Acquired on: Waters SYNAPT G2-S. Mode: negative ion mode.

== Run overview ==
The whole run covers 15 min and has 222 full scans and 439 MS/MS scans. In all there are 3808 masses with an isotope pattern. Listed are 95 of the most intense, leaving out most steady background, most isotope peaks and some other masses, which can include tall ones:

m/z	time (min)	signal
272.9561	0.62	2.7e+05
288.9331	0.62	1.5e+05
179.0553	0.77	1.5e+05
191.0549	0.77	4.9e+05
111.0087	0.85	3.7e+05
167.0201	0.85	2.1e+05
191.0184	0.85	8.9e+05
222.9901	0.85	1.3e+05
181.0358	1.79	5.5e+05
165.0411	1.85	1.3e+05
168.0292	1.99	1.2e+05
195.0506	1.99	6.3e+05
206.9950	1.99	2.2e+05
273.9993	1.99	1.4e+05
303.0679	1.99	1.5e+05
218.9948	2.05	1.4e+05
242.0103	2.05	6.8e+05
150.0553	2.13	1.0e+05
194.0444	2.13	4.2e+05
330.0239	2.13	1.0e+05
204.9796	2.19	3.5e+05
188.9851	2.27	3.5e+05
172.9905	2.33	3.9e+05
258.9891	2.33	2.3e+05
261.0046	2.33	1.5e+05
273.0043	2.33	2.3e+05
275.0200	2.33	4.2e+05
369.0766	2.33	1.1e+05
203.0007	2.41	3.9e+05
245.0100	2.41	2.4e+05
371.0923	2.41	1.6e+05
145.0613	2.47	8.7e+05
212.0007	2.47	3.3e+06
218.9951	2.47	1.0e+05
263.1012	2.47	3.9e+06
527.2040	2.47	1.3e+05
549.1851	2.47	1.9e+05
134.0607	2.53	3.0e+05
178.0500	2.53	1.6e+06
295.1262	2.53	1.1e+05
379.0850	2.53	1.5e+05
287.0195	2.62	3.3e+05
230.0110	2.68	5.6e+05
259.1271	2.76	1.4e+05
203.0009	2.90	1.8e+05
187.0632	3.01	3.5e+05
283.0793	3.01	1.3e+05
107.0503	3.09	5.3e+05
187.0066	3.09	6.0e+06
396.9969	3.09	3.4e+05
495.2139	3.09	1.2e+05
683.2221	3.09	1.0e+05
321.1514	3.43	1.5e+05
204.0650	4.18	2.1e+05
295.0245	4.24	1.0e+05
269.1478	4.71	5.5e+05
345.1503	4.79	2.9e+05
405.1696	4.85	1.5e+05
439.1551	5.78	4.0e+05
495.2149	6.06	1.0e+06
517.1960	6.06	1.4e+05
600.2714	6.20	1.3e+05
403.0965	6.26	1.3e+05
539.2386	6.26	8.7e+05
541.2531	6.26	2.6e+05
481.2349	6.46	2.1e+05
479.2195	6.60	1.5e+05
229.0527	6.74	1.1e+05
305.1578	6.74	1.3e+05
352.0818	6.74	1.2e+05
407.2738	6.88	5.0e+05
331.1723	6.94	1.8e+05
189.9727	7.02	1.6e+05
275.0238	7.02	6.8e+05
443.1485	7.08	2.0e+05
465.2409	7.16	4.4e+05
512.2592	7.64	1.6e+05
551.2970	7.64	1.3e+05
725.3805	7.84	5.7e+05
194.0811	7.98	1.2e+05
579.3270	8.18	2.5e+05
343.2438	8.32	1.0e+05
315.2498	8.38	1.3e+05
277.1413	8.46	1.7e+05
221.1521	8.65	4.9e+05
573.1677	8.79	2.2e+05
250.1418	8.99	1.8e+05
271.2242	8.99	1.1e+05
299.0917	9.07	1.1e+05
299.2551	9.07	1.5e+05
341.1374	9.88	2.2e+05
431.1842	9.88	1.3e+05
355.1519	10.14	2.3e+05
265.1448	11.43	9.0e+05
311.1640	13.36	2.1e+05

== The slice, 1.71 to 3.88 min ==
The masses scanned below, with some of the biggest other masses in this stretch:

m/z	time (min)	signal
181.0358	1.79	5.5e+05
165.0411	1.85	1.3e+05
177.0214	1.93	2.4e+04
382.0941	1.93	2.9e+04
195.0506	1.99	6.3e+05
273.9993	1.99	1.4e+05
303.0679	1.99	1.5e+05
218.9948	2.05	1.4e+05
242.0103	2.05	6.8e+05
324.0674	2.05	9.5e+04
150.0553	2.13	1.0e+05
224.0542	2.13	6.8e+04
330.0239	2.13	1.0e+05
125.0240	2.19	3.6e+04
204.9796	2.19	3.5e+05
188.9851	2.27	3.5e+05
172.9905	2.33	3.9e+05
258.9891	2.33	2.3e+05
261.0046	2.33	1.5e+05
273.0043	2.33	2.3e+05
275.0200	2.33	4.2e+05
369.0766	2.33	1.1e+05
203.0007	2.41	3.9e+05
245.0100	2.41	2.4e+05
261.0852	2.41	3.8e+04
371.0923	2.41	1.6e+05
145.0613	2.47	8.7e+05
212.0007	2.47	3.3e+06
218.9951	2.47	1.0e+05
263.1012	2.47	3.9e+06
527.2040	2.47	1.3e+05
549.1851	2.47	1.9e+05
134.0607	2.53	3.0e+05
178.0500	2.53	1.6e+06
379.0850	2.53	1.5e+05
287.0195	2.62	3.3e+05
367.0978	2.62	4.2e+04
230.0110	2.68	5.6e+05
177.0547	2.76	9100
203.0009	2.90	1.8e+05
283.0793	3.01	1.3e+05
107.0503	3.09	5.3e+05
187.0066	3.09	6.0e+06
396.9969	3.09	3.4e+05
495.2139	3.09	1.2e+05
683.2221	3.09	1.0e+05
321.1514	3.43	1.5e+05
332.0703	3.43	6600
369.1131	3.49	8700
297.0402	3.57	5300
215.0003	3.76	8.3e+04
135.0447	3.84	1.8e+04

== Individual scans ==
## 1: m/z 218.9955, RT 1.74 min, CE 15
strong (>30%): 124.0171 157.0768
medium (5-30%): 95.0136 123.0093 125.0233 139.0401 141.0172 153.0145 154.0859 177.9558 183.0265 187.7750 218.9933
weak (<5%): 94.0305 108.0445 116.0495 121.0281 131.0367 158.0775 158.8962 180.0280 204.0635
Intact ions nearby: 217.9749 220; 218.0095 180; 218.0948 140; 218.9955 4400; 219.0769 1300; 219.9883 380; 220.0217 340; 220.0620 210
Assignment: The ion is C7H7O6S-. This scan alone may not settle the call. Some main peaks are unassigned, so the spectrum may be mixed.

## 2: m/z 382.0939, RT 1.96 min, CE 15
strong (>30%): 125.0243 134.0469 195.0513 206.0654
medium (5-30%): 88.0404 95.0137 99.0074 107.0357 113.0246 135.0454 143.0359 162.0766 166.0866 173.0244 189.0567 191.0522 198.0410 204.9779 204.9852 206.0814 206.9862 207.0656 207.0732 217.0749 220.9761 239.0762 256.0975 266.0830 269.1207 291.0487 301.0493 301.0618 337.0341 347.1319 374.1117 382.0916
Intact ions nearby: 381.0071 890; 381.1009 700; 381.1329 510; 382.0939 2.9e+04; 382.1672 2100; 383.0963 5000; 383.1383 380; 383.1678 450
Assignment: No confident match or formula.

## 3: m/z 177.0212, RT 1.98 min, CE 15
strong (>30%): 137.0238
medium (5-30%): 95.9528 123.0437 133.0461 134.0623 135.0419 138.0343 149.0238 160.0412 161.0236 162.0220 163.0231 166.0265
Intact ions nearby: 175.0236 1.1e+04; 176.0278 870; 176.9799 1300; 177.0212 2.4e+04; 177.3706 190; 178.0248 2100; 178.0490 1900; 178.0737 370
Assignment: Ion formula probably C6H7O6-. What was isolated is the M+2 isotope of that ion.

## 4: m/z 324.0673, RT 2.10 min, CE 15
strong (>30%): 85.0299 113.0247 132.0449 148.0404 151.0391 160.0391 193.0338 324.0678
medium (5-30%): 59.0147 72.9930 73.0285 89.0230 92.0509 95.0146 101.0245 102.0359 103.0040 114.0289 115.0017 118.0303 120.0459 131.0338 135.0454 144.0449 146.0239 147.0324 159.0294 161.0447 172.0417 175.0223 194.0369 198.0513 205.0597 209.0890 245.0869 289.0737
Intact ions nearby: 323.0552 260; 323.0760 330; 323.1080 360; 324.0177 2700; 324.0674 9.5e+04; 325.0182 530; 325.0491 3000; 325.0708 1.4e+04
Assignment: Unassigned.

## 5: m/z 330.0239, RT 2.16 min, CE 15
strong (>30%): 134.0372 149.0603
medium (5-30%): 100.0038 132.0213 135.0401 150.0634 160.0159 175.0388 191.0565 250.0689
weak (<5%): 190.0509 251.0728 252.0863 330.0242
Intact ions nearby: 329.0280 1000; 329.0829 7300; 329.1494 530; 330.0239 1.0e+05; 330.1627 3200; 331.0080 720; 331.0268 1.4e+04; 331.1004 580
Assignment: Neutral losses: SO3 to 250.0689.

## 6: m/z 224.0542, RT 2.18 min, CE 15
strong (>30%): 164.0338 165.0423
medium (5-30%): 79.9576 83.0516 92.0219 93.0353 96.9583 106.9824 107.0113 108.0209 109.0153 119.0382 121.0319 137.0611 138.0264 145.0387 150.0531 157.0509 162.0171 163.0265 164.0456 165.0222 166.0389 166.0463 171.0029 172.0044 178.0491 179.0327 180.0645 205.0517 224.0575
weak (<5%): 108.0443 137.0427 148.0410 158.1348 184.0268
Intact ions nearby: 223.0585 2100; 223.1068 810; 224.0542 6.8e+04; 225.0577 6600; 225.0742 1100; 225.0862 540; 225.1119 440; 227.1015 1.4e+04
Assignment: Ion formula probably C8H11NNaO5-. Another ion of the same compound would help confirm this. Confidence 0.57.
Fragment ions:
- 83.0516: C5H7O-
- 93.0353: C6H5O-
- 107.0113: C4H4NaO2-
- 109.0153: C2H5O5-
- 137.0611: C8H9O2- (loss of H2NNaO3)
- 148.0410: C8H6NO2-
- 150.0531: C6H9NNaO2- (loss of C2H2O3)
- 157.0509: C7H9O4- (loss of CH2NNaO)
- 162.0171: C6H5NNaO3- (loss of C2H6O2)
- 164.0338: C6H7NNaO3- (loss of C2H4O2)
- 178.0491: C7H9NNaO3- (loss of CH2O2)
- 179.0327: C7H8NaO4- (loss of CH3NO)
- 180.0645: C7H11NNaO3- (loss of CO2)

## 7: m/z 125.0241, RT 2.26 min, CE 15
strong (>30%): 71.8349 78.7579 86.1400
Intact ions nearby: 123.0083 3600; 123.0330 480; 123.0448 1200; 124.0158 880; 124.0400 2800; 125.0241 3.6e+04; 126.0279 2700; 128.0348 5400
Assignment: Ion formula probably C6H5O3-. May be an in-source fragment.

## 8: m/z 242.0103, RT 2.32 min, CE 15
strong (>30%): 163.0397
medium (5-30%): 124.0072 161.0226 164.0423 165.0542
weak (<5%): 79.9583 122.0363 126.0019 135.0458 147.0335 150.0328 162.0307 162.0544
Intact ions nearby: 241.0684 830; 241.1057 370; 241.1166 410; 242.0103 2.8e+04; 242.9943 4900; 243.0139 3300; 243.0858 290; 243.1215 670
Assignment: Likely formula C9H9NO5S ([M-H]-, ion C9H8NO5S-). This scan alone may not settle the call. Confidence 0.88.
Structure candidates for C9H9NO5S [M-H]-, most likely first:
- 0.17 (6-methoxy-1H-indol-5-yl) hydrogen sulfate, COc1cc2[nH]ccc2cc1OS(=O)(=O)O
- 0.83 not listed
Fragment ions:
- 163.0397: C9H7O3- (loss of HNO2S)

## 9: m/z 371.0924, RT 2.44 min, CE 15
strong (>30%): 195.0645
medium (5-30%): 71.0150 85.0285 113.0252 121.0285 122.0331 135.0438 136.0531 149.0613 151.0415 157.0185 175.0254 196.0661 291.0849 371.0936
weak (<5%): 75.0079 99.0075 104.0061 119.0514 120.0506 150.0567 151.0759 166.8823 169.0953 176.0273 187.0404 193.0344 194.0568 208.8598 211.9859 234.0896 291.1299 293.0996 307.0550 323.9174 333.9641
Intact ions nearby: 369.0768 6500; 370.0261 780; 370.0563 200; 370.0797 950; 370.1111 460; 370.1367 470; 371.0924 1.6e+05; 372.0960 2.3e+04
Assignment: No annotation.

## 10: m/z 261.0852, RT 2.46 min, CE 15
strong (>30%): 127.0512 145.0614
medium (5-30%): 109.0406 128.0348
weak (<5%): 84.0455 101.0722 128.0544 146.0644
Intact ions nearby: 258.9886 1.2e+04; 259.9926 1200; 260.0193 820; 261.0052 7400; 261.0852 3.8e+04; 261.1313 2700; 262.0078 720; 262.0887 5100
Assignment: Candidate ion formulas, none certain: C6H18N2O7P- 0.18; C8H13N4O6- 0.15.

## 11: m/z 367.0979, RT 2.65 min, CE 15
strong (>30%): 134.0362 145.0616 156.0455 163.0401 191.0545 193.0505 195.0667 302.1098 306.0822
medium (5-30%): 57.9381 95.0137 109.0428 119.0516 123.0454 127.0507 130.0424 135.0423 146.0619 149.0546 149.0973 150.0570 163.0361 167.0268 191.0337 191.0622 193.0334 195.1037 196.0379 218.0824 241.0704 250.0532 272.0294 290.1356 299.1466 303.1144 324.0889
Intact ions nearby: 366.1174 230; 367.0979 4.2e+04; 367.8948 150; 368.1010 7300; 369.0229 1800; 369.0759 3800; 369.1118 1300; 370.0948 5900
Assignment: Candidate ion formulas, none certain: C16H19N2O6S- 0.13.

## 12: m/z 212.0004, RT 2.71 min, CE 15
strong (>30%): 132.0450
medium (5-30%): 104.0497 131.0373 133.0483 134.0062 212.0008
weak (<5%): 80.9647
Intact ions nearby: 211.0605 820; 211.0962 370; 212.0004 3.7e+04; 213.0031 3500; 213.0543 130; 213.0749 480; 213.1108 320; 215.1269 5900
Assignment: Tentatively Indoxyl sulfate, O=S(=O)(O)Oc1c[nH]c2ccccc12 (C8H7NO4S, [M-H]-). Confidence 0.56.
Structure candidates for C8H7NO4S [M-H]-, most likely first:
- 0.56 Indoxyl sulfate, O=S(=O)(O)Oc1c[nH]c2ccccc12
- 0.44 not listed
Fragment ions:
- 104.0497: C7H6N-
- 132.0450: C8H6NO- (loss of SO3)
- 134.0062: C7H4NS- (loss of CH2O4)
- 212.0008: precursor

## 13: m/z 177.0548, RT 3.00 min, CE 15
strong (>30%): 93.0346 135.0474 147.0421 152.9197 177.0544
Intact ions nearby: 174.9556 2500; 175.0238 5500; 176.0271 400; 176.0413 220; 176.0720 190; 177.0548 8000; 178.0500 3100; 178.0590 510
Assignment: The ion is C10H9O3-. This scan alone may not settle the call.

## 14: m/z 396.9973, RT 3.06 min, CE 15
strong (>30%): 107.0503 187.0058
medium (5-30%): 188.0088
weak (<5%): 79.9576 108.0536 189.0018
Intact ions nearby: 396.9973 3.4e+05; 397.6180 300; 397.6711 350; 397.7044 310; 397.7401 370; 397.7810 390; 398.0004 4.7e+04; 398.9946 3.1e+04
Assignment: Candidate ion formulas, none certain: C14H9N2O10S- 0.26.

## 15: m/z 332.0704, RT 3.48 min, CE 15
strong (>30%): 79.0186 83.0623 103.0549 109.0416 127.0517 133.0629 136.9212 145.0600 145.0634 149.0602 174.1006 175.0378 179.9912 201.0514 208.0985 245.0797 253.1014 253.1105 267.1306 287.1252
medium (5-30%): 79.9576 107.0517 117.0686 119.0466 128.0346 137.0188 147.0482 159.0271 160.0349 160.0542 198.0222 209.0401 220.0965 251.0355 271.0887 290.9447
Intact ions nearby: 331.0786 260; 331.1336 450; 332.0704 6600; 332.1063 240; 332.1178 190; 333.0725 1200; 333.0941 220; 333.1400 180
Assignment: No confident match or formula.

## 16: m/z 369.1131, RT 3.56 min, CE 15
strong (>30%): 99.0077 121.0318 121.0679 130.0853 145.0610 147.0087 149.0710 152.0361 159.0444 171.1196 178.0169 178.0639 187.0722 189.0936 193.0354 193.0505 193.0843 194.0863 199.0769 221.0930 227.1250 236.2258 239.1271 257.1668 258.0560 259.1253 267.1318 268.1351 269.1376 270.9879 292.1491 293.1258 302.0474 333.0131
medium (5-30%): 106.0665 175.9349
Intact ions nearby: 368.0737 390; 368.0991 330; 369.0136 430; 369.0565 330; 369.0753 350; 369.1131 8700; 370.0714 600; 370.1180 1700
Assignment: No confident match or formula.

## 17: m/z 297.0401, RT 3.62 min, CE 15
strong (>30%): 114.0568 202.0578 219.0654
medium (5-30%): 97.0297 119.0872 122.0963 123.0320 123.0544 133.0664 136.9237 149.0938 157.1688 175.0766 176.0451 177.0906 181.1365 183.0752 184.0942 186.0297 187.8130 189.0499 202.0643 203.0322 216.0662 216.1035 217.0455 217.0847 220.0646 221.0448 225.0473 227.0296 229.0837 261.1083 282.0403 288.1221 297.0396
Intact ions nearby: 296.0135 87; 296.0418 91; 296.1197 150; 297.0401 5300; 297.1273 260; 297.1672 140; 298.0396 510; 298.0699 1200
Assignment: Neutral losses: SO3 to 217.0847.

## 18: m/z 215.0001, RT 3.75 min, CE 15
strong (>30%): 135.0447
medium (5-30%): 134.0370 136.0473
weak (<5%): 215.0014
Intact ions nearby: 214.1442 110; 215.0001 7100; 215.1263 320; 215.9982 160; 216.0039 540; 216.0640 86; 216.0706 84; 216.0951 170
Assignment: Likely formula C8H8O5S ([M-H]-, ion C8H7O5S-). This scan alone may not settle the call. Confidence 0.90.
Structure candidates for C8H8O5S [M-H]-, most likely first:
- 0.19 (5-ethenyl-2-hydroxyphenyl)oxidanesulfonic acid, C=Cc1ccc(O)c(OS(=O)(=O)O)c1
- 0.04 (4-ethenyl-2-hydroxyphenyl) hydrogen sulfate, C=Cc1ccc(OS(=O)(=O)O)c(O)c1 (in silico)
- 0.77 not listed
Fragment ions:
- 135.0447: C8H7O2- (loss of SO3)
- 215.0014: precursor

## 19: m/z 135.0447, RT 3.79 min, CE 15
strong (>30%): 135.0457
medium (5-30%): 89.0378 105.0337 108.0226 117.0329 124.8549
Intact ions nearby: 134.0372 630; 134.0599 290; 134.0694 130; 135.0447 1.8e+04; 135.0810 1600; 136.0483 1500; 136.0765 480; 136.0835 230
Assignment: The ion is C8H7O2-.

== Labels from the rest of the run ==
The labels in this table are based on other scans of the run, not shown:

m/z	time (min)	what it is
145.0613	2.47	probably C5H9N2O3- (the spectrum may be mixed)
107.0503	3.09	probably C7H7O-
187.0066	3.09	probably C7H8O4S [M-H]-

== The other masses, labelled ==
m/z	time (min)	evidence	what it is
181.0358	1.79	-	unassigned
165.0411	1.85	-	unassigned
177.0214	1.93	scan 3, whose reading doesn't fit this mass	unassigned
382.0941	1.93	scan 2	unassigned
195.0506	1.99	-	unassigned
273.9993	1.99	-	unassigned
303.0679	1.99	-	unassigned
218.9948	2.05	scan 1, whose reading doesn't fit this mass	unassigned
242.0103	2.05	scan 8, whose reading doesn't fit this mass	unassigned
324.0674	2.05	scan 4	unassigned
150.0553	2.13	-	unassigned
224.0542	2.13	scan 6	tentatively C8H11NNaO5-
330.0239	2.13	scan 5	unassigned
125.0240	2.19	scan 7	tentatively C6H5O3-
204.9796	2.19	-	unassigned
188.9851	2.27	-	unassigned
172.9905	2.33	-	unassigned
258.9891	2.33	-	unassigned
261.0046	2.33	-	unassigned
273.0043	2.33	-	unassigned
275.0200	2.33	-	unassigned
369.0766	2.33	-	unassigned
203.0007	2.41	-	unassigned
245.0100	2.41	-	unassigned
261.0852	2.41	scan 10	unassigned
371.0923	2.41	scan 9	unassigned
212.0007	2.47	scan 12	tentatively Indoxyl sulfate, C8H7NO4S [M-H]-
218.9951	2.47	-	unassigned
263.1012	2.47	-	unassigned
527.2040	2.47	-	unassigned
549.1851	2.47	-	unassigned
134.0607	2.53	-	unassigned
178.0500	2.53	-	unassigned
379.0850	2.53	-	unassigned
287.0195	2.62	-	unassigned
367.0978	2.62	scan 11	unassigned
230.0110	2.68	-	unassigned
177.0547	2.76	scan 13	probably C10H9O3-
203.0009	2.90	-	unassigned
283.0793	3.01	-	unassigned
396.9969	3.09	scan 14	unassigned
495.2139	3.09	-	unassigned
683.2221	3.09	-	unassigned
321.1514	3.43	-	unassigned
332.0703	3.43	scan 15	unassigned
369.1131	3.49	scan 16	unassigned
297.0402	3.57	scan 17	unassigned
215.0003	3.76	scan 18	probably C8H8O5S [M-H]-
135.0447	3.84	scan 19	probably C8H7O2-